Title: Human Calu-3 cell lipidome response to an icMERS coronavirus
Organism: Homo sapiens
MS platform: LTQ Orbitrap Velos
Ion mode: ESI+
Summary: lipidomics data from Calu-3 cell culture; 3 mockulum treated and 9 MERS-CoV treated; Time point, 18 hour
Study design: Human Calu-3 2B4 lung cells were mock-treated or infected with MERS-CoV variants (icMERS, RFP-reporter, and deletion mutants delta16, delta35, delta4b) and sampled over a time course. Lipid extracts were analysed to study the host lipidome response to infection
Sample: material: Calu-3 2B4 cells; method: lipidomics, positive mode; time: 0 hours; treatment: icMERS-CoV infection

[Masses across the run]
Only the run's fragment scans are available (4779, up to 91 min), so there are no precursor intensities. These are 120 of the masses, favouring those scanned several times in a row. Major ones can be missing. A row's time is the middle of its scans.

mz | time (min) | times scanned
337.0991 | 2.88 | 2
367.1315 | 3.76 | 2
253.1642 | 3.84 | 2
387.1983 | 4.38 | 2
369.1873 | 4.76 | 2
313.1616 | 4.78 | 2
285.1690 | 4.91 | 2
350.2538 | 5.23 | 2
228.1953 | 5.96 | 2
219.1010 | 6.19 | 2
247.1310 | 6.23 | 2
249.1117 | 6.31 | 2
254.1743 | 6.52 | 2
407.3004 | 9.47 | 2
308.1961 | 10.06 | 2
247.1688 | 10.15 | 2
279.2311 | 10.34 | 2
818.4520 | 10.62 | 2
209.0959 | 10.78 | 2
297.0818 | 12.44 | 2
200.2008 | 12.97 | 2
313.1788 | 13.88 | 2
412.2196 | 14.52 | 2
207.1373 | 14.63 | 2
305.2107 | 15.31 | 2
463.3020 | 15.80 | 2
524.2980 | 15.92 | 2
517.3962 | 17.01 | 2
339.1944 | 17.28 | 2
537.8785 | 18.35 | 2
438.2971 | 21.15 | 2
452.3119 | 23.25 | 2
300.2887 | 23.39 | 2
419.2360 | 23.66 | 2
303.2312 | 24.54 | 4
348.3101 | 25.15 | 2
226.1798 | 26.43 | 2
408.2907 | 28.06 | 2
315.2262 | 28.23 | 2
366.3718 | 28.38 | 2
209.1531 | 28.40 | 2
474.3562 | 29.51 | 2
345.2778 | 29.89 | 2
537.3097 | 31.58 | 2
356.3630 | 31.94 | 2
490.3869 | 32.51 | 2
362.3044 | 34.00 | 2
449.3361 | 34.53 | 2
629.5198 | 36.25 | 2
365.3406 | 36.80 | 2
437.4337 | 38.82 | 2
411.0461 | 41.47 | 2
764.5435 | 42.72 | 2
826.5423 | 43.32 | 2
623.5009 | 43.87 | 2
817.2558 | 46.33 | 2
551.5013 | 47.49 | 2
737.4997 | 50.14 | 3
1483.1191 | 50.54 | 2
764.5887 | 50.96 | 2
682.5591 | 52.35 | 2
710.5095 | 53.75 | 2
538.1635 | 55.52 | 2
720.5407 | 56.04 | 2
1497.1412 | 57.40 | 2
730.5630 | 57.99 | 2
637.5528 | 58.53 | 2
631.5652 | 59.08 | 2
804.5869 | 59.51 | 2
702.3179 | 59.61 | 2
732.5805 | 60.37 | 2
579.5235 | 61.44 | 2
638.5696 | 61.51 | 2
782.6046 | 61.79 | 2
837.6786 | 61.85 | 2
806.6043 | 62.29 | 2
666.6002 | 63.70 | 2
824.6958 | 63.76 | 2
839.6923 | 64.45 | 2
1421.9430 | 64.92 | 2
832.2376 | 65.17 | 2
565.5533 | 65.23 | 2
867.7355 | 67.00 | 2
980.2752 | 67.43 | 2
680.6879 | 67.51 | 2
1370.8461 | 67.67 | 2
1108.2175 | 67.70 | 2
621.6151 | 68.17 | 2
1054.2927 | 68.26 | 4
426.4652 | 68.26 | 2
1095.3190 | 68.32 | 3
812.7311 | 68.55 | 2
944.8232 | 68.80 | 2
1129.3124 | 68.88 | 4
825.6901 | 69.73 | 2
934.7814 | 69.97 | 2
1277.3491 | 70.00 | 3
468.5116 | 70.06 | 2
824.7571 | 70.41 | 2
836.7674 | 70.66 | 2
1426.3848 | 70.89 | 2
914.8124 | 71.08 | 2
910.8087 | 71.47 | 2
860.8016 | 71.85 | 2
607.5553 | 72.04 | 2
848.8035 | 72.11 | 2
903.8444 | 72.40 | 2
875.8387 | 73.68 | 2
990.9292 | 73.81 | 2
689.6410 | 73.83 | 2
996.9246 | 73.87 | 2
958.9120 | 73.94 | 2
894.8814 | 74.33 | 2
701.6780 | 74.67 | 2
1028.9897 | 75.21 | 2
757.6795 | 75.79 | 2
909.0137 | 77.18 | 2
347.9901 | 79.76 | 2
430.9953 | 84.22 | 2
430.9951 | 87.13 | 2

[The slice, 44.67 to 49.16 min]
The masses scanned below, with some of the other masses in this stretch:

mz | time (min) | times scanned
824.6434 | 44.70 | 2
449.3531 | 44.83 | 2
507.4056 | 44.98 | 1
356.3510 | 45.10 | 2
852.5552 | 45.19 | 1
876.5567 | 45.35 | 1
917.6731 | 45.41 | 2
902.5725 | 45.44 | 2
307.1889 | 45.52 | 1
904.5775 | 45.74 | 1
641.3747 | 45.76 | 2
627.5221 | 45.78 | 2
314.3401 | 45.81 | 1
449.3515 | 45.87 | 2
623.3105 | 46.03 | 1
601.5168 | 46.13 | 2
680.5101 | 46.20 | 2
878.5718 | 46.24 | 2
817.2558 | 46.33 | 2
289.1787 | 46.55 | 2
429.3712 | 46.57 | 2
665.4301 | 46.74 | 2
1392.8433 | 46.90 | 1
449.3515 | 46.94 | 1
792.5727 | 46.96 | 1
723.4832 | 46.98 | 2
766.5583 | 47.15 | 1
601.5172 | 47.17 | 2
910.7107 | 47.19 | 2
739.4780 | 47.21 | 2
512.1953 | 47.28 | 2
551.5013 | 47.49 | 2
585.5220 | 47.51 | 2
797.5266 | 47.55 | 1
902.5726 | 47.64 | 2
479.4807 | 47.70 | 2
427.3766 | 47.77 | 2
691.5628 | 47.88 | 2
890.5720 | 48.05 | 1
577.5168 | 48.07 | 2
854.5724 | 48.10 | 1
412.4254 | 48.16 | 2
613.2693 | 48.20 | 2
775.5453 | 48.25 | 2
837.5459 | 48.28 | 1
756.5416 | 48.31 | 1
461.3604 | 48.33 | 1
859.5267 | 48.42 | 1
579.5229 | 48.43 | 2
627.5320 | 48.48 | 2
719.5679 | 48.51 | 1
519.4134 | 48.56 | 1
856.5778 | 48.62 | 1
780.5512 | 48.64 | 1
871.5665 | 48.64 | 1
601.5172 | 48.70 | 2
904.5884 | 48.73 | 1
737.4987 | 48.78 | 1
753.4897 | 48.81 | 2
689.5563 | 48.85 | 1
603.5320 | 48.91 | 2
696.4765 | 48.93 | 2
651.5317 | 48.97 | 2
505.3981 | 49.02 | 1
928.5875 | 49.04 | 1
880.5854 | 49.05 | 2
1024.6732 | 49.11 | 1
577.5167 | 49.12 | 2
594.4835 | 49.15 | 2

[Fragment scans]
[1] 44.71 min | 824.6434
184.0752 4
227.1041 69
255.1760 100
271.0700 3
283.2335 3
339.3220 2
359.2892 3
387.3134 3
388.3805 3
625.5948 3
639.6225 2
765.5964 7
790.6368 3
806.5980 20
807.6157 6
Composition C44H90NO12+; not identified further. A better scan would help confirm this.

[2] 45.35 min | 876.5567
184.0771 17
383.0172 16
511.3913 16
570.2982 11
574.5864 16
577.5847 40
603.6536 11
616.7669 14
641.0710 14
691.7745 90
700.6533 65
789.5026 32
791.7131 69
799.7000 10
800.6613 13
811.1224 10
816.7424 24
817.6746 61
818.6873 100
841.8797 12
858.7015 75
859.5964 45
Best ion formula, uncertain: C45H83NO13P+. Some main peaks are unassigned, so the spectrum may be mixed.

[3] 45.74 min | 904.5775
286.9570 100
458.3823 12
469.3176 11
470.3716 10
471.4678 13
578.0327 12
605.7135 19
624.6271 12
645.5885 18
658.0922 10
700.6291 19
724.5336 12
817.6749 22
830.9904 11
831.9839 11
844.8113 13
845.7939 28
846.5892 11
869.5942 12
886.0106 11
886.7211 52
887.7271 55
Best ion formula, uncertain: C47H85NO13P+. What was isolated is the M+2 isotope of that ion.

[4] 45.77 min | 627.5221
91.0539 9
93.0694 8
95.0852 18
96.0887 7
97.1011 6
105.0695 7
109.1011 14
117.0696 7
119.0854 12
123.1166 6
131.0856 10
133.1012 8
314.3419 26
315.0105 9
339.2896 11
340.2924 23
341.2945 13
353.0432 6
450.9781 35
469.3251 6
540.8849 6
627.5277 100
Small ions: 133.1012 C10H13+, 131.0856 C10H11+, 123.1166 C9H15+, 119.0854 C9H11+, 117.0696 C9H9+, 109.1011 C8H13+, 105.0695 C8H9+, 97.1011 C7H13+, 95.0852 C7H11+, 93.0694 C7H9+, 91.0539 C7H7+. Possible markers: 91.0539 (benzyl or tropylium).

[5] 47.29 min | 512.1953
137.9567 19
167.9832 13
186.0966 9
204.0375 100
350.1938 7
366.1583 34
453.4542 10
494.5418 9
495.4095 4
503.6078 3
Composition C20H34NO14+; not identified further. A better scan would help confirm this. Some main peaks are unassigned, so the spectrum may be mixed.

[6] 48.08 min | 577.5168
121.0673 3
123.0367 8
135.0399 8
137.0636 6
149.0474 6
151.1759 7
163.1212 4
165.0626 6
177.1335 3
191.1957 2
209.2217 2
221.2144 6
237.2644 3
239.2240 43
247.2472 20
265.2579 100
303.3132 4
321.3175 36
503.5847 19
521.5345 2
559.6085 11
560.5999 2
Best ion formula, uncertain: C37H69O4+. A better scan would help confirm this.

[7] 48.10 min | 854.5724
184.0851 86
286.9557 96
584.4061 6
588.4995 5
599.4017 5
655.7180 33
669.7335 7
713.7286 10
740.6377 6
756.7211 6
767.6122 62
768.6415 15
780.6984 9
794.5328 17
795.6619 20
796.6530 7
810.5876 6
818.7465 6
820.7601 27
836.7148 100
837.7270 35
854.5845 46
Best ion formula, uncertain: C43H85NO13P+. A better scan would help confirm this. Some main peaks are unassigned, so the spectrum may be mixed.

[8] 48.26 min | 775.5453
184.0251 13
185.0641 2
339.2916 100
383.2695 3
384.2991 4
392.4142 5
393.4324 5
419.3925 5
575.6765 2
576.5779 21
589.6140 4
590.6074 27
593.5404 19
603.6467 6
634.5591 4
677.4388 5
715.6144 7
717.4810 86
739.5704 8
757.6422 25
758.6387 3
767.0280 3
Best ion formula, uncertain: C42H80O10P+.

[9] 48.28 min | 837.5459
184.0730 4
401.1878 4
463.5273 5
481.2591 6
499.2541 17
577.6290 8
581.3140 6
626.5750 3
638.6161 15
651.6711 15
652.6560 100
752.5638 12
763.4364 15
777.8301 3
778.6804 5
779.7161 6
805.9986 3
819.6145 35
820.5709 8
Best ion formula, uncertain: C43H82O13P+. This ion alone may not settle the call. Some main peaks are unassigned, so the spectrum may be mixed.

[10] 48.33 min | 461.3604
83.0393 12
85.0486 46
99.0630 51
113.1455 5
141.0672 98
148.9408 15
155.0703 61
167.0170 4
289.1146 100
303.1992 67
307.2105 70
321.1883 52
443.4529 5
Composition C29H49O4+; not identified further. A better scan would help confirm this. Some main peaks are unassigned, so the spectrum may be mixed.

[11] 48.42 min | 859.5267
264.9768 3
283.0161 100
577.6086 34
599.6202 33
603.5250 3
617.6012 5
Tentatively the lipid PI 34:1 (C43H81O13P, [M+Na]+). (p = 0.55)

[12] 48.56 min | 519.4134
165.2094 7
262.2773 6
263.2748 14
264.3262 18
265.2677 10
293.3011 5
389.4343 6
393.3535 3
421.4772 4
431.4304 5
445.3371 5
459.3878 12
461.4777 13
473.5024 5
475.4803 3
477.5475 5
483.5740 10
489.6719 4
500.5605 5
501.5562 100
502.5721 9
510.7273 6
Best ion formula, uncertain: C31H55N2O4+. A better scan would help confirm this.

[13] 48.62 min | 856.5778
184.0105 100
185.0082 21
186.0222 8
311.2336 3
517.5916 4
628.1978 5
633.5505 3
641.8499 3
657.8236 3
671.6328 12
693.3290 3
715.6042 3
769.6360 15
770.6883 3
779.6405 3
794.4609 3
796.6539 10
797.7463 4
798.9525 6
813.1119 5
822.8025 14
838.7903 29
Best ion formula, uncertain: C43H85NO13P+. What was isolated is the M+2 isotope of that ion.

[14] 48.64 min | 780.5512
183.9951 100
Probably PC 36:5, C44H78NO8P, as [M+H]+. (p = 0.81)

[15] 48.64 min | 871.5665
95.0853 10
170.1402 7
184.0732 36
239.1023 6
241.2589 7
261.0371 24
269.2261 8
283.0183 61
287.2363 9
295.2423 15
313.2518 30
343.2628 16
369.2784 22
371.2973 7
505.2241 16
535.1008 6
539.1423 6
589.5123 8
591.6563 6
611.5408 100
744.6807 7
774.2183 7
Small ions: 170.1402 C7H16N5+, 95.0853 C7H11+.

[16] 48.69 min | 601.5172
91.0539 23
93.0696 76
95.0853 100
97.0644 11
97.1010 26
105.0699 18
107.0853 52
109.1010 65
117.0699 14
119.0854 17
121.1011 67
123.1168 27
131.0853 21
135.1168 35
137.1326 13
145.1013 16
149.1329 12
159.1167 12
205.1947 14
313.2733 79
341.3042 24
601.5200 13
Best ion formula, uncertain: C39H69O4+.
Peaks: 91.0539 = C7H7+; 93.0696 = C7H9+; 95.0853 = C7H11+; 97.0644 = C6H9O+; 97.1010 = C7H13+; 105.0699 = C8H9+; 107.0853 = C8H11+; 109.1010 = C8H13+; 117.0699 = C9H9+; 119.0854 = C9H11+; 121.1011 = C9H13+; 123.1168 = C9H15+; 131.0853 = C10H11+; 135.1168 = C10H15+; 137.1326 = C10H17+; 145.1013 = C11H13+; 149.1329 = C11H17+; 159.1167 = C12H15+; 205.1947 = C15H25+; 313.2733 = C19H37O3+; 341.3042 = C21H41O3+; 601.5200 = C39H69O4+ precursor

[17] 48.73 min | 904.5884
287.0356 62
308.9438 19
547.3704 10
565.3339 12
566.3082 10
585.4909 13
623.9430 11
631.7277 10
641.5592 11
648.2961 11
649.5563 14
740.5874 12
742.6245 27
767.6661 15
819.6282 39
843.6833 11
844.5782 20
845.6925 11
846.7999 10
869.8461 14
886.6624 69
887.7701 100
Best ion formula, uncertain: C47H87NO13P+.

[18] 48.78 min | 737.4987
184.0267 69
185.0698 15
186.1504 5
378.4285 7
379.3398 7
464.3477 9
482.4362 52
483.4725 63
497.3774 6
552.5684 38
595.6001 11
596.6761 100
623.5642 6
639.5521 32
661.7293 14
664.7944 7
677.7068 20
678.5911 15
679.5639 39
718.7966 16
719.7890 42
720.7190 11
Best ion formula, uncertain: C44H70N2O5P+. This ion alone may not settle the call. Some main peaks are unassigned, so the spectrum may be mixed.

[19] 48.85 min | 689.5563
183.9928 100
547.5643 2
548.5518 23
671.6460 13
Best ion formula, uncertain: C38H78N2O6P+. A better scan would help confirm this. (p = 0.81).
Peaks: 183.9928 = C7H5O4P+•

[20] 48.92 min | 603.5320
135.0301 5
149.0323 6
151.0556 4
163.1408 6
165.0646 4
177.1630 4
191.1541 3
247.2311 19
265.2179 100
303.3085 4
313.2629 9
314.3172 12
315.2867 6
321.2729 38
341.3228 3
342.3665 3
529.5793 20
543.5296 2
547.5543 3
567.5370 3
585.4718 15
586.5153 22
Composition C39H71O4+; not identified further. A better scan would help confirm this.

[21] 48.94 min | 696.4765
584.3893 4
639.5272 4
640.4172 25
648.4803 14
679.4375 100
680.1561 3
Neutral losses: C4H8 to 640.4172. Tentative formulas, best first: C37H66N3O9+, score 0.22.

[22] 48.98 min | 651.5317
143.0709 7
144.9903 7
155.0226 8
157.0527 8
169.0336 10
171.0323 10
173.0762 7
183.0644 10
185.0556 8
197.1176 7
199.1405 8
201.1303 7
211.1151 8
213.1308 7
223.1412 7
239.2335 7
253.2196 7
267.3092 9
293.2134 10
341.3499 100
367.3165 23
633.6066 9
Composition C43H71O4+; not identified further. A better scan would help confirm this. Some main peaks are unassigned, so the spectrum may be mixed.

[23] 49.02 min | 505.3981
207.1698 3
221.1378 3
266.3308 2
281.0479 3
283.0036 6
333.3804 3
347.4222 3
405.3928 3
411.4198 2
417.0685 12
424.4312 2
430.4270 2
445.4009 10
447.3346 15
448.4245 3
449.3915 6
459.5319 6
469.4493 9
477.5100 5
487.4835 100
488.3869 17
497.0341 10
Reads as siloxane background ion. A better scan would help confirm this. (p = 0.93)

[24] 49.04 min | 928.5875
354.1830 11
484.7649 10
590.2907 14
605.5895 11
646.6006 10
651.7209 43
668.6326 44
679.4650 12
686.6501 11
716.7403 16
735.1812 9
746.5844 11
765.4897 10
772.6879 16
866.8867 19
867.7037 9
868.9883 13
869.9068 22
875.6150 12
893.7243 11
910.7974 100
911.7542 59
Best ion formula, uncertain: C49H87NO13P+. Some main peaks are unassigned, so the spectrum may be mixed.

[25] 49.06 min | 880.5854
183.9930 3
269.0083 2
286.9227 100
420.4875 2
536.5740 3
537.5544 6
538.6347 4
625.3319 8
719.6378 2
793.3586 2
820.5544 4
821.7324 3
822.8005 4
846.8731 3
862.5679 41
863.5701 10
Best ion formula, uncertain: C45H87NO13P+. This ion alone may not settle the call. Some main peaks are unassigned, so the spectrum may be mixed.

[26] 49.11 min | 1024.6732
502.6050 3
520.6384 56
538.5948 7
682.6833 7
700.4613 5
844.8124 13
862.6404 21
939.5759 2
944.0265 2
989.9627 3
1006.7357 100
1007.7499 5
Best ion formula, uncertain: C52H98NO18+. A better scan would help confirm this. Some main peaks are unassigned, so the spectrum may be mixed.

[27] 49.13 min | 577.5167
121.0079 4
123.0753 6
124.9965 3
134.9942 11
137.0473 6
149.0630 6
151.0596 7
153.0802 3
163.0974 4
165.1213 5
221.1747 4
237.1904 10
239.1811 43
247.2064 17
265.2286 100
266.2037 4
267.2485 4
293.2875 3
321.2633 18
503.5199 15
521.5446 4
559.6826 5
Composition C37H69O4+; not identified further. A better scan would help confirm this.

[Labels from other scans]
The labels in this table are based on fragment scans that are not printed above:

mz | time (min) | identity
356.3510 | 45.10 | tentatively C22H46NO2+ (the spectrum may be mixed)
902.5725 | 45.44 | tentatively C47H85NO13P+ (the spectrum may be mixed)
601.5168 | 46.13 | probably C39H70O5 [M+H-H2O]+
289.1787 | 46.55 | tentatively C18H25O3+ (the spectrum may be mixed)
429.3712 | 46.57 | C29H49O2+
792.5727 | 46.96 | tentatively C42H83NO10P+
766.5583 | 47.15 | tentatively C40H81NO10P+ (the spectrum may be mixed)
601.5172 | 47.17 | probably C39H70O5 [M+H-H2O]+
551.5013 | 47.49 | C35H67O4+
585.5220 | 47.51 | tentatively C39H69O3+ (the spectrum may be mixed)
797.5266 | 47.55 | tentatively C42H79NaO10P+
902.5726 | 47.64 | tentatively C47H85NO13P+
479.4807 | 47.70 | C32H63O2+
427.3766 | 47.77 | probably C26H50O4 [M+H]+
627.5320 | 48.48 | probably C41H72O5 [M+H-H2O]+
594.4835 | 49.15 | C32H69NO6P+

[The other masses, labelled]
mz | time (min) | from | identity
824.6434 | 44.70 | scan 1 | probably C44H90NO12+
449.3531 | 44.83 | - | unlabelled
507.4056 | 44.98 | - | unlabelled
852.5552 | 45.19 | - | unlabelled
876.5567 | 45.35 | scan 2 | tentatively C45H83NO13P+ (the spectrum may be mixed)
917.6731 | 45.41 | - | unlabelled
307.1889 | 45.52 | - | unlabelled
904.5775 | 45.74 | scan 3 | perhaps an isotope peak of C47H85NO13P+
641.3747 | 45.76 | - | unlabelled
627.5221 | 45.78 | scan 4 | unlabelled
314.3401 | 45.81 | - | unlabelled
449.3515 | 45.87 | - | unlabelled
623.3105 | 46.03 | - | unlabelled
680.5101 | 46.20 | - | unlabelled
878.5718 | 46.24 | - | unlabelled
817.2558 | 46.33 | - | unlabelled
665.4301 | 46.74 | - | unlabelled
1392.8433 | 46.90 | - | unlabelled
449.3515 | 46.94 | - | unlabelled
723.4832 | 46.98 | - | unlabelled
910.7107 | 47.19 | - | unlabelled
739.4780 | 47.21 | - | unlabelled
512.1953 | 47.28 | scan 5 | probably C20H34NO14+ (the spectrum may be mixed)
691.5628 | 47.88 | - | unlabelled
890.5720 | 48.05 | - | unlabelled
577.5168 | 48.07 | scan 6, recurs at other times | tentatively C37H69O4+ (perhaps background, or a peak's tail)
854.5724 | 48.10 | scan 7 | tentatively C43H85NO13P+ (the spectrum may be mixed)
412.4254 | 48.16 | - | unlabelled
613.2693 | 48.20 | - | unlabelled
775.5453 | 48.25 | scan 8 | tentatively C42H80O10P+
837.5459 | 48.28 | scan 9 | tentatively C43H82O13P+ (the spectrum may be mixed)
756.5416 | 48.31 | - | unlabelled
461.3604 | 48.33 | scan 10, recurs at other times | probably C29H49O4+ (the spectrum may be mixed) (perhaps background, or a peak's tail)
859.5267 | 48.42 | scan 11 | tentatively PI 34:1, C43H81O13P [M+Na]+
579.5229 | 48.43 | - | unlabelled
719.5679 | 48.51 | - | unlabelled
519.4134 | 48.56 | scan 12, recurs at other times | tentatively C31H55N2O4+ (perhaps background, or a peak's tail)
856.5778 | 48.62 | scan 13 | perhaps an isotope peak of C43H85NO13P+
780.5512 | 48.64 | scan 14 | likely PC 36:5, C44H78NO8P [M+H]+
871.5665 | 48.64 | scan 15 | unlabelled
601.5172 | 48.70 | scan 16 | tentatively C39H69O4+
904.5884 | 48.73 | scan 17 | tentatively C47H87NO13P+
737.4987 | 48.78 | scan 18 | tentatively C44H70N2O5P+ (the spectrum may be mixed)
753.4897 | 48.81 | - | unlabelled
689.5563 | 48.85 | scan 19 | tentatively C38H78N2O6P+
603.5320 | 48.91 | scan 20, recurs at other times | probably C39H71O4+ (perhaps background, or a peak's tail)
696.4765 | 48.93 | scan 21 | unlabelled
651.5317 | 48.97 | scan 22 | probably C43H71O4+ (the spectrum may be mixed)
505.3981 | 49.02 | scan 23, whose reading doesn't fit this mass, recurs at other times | unlabelled (perhaps background, or a peak's tail)
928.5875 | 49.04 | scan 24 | tentatively C49H87NO13P+ (the spectrum may be mixed)
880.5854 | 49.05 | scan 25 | tentatively C45H87NO13P+ (the spectrum may be mixed)
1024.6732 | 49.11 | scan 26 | tentatively C52H98NO18+ (the spectrum may be mixed)
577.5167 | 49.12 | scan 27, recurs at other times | probably C37H69O4+ (perhaps background, or a peak's tail)